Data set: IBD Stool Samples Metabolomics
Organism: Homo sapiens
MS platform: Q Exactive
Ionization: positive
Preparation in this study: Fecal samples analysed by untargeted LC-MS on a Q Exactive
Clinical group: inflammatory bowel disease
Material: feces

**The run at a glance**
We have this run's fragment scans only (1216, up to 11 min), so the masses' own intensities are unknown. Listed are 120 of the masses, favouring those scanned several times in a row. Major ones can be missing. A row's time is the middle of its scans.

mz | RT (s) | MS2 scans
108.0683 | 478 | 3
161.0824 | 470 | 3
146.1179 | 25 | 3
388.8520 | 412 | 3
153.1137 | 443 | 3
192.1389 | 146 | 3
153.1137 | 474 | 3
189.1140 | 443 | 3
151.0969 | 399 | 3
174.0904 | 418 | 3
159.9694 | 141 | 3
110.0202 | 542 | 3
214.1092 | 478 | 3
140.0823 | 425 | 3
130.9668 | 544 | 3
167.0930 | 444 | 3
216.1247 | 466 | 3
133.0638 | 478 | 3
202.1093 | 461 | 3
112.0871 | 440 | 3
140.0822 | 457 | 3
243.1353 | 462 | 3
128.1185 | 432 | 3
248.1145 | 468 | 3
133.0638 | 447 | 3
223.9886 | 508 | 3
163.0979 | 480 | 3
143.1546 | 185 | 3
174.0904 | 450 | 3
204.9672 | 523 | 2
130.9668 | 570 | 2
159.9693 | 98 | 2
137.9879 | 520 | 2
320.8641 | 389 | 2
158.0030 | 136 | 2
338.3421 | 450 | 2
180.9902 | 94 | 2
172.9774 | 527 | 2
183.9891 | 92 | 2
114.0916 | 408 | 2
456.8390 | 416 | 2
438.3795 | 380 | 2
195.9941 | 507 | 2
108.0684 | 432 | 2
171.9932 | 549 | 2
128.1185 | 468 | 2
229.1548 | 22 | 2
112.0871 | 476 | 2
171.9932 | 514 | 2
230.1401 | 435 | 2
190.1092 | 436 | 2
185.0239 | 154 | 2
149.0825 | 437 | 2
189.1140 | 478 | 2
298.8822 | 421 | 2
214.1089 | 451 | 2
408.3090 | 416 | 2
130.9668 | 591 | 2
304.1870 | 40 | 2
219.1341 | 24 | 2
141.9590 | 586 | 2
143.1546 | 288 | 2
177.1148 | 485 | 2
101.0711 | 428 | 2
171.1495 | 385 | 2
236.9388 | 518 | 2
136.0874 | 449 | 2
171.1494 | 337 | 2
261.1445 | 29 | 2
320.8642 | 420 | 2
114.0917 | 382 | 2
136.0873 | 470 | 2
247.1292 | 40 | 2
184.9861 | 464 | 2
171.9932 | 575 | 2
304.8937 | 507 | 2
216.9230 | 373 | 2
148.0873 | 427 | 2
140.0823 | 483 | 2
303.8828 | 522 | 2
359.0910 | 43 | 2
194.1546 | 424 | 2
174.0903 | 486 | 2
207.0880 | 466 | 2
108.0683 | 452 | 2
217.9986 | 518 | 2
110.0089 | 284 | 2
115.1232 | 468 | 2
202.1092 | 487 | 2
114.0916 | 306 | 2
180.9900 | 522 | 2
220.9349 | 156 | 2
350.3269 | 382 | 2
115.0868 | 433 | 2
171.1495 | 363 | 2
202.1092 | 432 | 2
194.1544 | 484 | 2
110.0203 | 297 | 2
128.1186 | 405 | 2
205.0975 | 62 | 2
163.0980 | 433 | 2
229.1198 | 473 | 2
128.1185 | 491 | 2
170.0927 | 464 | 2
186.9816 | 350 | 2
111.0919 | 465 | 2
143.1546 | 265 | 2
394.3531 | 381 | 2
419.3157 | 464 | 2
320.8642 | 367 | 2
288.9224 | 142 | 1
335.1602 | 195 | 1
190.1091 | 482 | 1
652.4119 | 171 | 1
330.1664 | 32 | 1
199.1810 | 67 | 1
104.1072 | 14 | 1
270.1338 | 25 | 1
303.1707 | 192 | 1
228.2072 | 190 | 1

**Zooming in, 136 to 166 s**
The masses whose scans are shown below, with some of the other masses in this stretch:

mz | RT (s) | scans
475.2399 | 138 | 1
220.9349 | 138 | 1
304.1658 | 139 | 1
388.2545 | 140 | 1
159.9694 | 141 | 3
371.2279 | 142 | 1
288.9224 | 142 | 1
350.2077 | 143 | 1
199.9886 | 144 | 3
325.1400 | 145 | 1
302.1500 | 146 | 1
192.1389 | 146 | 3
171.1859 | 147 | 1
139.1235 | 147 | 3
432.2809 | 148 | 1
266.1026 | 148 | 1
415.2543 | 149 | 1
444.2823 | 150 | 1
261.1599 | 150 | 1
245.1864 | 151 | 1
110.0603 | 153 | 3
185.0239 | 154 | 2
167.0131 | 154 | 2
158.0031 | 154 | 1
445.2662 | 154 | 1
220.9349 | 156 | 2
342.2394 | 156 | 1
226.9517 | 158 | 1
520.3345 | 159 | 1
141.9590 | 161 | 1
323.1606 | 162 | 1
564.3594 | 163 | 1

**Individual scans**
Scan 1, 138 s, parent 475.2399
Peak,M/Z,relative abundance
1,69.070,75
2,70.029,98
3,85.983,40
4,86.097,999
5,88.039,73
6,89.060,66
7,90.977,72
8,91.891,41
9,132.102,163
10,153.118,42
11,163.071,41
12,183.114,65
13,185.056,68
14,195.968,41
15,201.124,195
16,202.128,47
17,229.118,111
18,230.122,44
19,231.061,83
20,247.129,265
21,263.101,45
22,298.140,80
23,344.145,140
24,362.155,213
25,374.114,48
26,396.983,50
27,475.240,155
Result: Likely formula C20H34N4O9 ([M+H]+, ion C20H35N4O9+). Class: Polypeptides.
Peaks:
475.240 = precursor
362.155 = C14H24N3O8+
344.145 = C14H22N3O7+
298.140 = C13H20N3O5+
247.129 = C10H19N2O5+
231.061 = C8H11N2O6+
229.118 = C10H17N2O4+
201.124 = C9H17N2O3+
185.056 = C7H9N2O4+
183.114 = C9H15N2O2+
163.071 = C5H11N2O4+
132.102 = C6H14NO2+
89.060 = C4H9O2+
88.039 = C3H6NO2+
86.097 = C5H12N+
70.029 = C3H4NO+
69.070 = C5H9+

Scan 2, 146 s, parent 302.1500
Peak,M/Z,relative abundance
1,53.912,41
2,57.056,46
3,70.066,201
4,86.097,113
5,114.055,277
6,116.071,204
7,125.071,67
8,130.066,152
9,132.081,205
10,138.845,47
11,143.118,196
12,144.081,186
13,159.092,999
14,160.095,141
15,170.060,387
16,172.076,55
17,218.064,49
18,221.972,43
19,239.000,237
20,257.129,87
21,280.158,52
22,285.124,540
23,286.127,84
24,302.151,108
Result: Level 3: C16H19N3O3 | [M+H]+ | trp-pro or isomer | NC(Cc1c[nH]c2ccccc12)C(=O)N1CCCC1C(=O)O.
Peaks:
302.151 = precursor
285.124 = C16H17N2O3+
257.129 = C15H17N2O2+
170.060 = C11H8NO+
159.092 = C10H11N2+
144.081 = C10H10N+
132.081 = C9H10N+

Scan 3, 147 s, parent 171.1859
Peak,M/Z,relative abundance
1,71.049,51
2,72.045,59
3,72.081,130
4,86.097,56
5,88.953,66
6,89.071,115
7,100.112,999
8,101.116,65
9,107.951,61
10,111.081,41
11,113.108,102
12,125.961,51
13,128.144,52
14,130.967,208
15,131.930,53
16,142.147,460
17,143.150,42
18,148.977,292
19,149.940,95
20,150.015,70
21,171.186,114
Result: Likely formula C10H22N2 ([M+H]+, ion C10H23N2+).
Ranked candidates for C10H22N2 [M+H]+:
N,N,N',N'-tetraethylethene-1,2-diamine, CCN(C=CN(CC)CC)CC 17%
something else 83%
Peaks:
171.186 = precursor
128.144 = C8H18N+
113.108 = C6H13N2+
100.112 = C6H14N+
86.097 = C5H12N+
72.081 = C4H10N+

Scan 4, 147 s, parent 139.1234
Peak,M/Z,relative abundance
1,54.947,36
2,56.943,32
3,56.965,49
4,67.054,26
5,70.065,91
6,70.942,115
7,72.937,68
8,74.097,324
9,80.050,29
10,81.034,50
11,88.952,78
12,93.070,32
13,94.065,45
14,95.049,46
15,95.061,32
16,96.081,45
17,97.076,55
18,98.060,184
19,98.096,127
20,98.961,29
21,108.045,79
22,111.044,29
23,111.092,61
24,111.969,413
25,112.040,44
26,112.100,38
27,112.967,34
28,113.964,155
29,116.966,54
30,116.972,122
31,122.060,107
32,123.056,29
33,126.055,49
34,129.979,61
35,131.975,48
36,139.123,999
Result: Best ion formula, uncertain: C8H15N2+. This spectrum alone may not be enough to confirm it.

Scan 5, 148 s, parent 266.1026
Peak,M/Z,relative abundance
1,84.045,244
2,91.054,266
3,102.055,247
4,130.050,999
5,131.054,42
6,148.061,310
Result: [M+H]+ of N-Phenylacetylglutamic acid (C13H15NO5); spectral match. O=C(O)CCC(NC(=O)Cc1ccccc1)C(=O)O. (Organic acids and derivatives / Carboxylic acids and derivatives).
Peaks:
148.061 = C5H10NO4+
130.050 = C5H8NO3+
102.055 = C4H8NO2+
91.054 = C7H7+ benzyl/tropylium
84.045 = C4H6NO+

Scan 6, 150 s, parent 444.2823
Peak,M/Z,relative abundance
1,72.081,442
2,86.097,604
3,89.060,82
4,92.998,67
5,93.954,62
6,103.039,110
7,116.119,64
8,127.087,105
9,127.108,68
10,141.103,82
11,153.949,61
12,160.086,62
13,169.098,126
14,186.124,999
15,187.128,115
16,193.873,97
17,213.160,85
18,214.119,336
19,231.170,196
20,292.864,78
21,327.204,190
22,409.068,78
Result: Likely formula C20H37N5O6 ([M+H]+, ion C20H38N5O6+).
Ranked candidates for C20H37N5O6 [M+H]+:
CC(C)CC(NC(=O)C(NC(=O)C(N)CC(N)=O)C(C)C)C(=O)NC(C(=O)O)C(C)C (in silico) 10%
something else 90%
Peaks:
327.204 = C15H27N4O4+
231.170 = C11H23N2O3+
214.119 = C9H16N3O3+
213.160 = C11H21N2O2+
186.124 = C8H16N3O2+
169.098 = C8H13N2O2+
141.103 = C7H13N2O+
127.087 = C6H11N2O+
103.039 = C4H7O3+
89.060 = C4H9O2+
86.097 = C5H12N+
72.081 = C4H10N+

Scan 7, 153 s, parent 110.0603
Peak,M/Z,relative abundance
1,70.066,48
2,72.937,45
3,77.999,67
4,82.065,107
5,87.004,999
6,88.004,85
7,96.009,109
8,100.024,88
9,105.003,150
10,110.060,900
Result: Ion formula C6H8NO+; adduct and structure open. A better scan would help confirm this. Some main peaks are unassigned, so the spectrum may be mixed.

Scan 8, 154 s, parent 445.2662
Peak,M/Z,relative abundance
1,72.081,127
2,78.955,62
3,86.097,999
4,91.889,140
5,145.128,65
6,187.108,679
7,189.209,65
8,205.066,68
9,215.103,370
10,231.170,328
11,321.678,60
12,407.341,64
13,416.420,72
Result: Likely formula C20H36N4O7 ([M+H]+, ion C20H37N4O7+). Class: Polypeptides.
Ranked candidates for C20H36N4O7 [M+H]+:
CC(C)CC(NC(=O)C(NC(=O)C(N)CC(=O)O)C(C)C)C(=O)NC(C(=O)O)C(C)C (in silico) 16%
CCC(C)C(NC(=O)C(NC(=O)C(N)CC(=O)O)C(C)C)C(=O)NC(C(=O)O)C(C)C (in silico) 3%
something else 81%
Peaks:
231.170 = C11H23N2O3+
215.103 = C9H15N2O4+
205.066 = C15H9O+
187.108 = C8H15N2O3+
86.097 = C5H12N+
72.081 = C4H10N+

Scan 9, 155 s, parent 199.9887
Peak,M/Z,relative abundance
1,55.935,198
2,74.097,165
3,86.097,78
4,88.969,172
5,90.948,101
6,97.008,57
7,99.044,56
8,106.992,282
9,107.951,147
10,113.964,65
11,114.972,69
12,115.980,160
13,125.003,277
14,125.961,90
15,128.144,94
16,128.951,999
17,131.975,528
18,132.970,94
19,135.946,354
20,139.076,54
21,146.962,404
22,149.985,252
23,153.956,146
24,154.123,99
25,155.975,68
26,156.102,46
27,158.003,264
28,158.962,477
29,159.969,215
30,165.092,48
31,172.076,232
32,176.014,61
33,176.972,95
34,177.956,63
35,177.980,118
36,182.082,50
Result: Likely inorganic or metal-containing ion.

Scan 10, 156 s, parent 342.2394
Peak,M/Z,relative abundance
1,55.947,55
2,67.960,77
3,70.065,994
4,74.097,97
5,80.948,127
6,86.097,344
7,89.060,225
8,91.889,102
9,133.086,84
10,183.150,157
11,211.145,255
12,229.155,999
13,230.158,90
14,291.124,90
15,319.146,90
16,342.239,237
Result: Tentative: diprotin A (C17H31N3O4, [M+H]+), CCC(C)C(N)C(=O)N1CCCC1C(=O)NC(C(=O)O)C(C)CC, or a close isomer. Compound class: Organic acids and derivatives / Carboxylic acids and derivatives.
Peaks:
342.239 = precursor
229.155 = C11H21N2O3+
211.145 = C11H19N2O2+
183.150 = C10H19N2O+
86.097 = C5H12N+
70.065 = C4H8N+

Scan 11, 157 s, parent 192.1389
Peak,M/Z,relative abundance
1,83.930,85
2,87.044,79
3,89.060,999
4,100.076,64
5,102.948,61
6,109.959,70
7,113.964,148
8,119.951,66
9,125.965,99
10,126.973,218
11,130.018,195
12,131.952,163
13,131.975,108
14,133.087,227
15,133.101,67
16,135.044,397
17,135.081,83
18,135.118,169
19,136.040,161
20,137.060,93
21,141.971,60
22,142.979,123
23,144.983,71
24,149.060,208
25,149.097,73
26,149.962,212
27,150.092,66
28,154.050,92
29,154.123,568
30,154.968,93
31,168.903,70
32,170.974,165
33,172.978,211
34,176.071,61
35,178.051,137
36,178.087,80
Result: Best ion formula, uncertain: C12H18NO+. A better scan would help confirm this. Some main peaks are unassigned, so the spectrum may be mixed.

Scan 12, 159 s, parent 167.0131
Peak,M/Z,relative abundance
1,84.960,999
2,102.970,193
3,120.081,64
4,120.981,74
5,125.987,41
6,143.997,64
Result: Likely inorganic or metal-containing ion.

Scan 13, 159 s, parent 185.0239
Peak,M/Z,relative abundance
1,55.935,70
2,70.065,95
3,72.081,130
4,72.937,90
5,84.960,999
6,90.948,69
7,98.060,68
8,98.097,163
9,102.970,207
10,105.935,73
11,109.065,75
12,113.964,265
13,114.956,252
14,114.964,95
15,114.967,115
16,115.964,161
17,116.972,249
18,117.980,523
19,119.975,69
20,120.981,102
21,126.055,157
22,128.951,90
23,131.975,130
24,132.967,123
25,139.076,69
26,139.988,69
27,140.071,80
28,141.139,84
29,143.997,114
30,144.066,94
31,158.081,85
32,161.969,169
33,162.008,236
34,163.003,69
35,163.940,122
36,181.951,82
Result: Likely inorganic or metal-containing ion.

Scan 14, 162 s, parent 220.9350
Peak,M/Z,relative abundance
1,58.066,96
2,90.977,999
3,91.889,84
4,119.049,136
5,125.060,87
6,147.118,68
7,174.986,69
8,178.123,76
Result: Likely inorganic or metal-containing ion. A better scan would help confirm this.

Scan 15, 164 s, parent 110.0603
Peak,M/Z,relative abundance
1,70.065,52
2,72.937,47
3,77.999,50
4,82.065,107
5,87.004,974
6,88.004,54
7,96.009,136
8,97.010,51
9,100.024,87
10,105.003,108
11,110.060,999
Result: Ion formula C6H8NO+; adduct and structure open. A better scan would help confirm this. Some main peaks are unassigned, so the spectrum may be mixed.

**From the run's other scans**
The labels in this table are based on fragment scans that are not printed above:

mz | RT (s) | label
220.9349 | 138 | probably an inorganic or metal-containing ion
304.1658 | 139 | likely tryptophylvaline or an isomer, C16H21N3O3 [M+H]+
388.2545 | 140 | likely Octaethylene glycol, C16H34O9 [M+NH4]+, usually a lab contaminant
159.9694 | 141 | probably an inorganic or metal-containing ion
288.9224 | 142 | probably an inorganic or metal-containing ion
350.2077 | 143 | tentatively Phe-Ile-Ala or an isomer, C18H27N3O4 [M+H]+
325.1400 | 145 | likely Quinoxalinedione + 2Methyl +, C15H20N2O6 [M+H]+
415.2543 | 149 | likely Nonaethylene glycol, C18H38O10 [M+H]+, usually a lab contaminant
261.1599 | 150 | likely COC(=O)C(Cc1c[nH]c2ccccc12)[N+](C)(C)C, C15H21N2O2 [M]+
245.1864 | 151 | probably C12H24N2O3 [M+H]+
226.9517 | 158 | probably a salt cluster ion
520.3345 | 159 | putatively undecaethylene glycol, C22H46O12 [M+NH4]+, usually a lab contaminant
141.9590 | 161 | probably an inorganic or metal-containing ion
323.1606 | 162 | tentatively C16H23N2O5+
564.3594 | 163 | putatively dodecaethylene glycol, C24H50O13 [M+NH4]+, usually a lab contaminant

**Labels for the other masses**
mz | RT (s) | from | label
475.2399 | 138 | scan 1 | probably C20H34N4O9 [M+H]+
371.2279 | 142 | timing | probably [M+H]+ of the molecule that gives 388.2545 (likely Octaethylene glycol), usually a lab contaminant
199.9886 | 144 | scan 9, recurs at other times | probably an inorganic or metal-containing ion (perhaps background, or a peak's tail)
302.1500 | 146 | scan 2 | tentatively trp-pro or an isomer, C16H19N3O3 [M+H]+
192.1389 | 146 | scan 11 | tentatively C12H18NO+ (the spectrum may be mixed)
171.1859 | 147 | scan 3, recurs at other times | probably C10H22N2 [M+H]+ (perhaps background, or a peak's tail)
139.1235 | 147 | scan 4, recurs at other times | tentatively C8H15N2+ (perhaps background, or a peak's tail)
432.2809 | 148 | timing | probably [M+NH4]+ of the molecule that gives 415.2543 (likely Nonaethylene glycol), usually a lab contaminant
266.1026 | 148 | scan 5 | putatively N-Phenylacetylglutamic acid, C13H15NO5 [M+H]+
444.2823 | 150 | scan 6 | probably C20H37N5O6 [M+H]+
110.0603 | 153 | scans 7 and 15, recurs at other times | probably C6H8NO+ (the spectrum may be mixed) (perhaps background, or a peak's tail)
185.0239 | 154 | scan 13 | probably an inorganic or metal-containing ion
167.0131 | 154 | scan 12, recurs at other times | probably an inorganic or metal-containing ion (perhaps background, or a peak's tail)
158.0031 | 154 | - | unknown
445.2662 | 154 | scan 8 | probably C20H36N4O7 [M+H]+
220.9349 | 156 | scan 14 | probably an inorganic or metal-containing ion
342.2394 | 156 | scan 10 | tentatively diprotin A or an isomer, C17H31N3O4 [M+H]+

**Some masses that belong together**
- At 140 s, 2 masses probably come from one molecule, likely Octaethylene glycol (C16H34O9), usually a lab contaminant: 388.2545 [M+NH4]+ and 371.2279 [M+H]+.
- At 149 s, 2 masses probably come from one molecule, likely Nonaethylene glycol (C18H38O10), usually a lab contaminant: 415.2543 [M+H]+ and 432.2809 [M+NH4]+.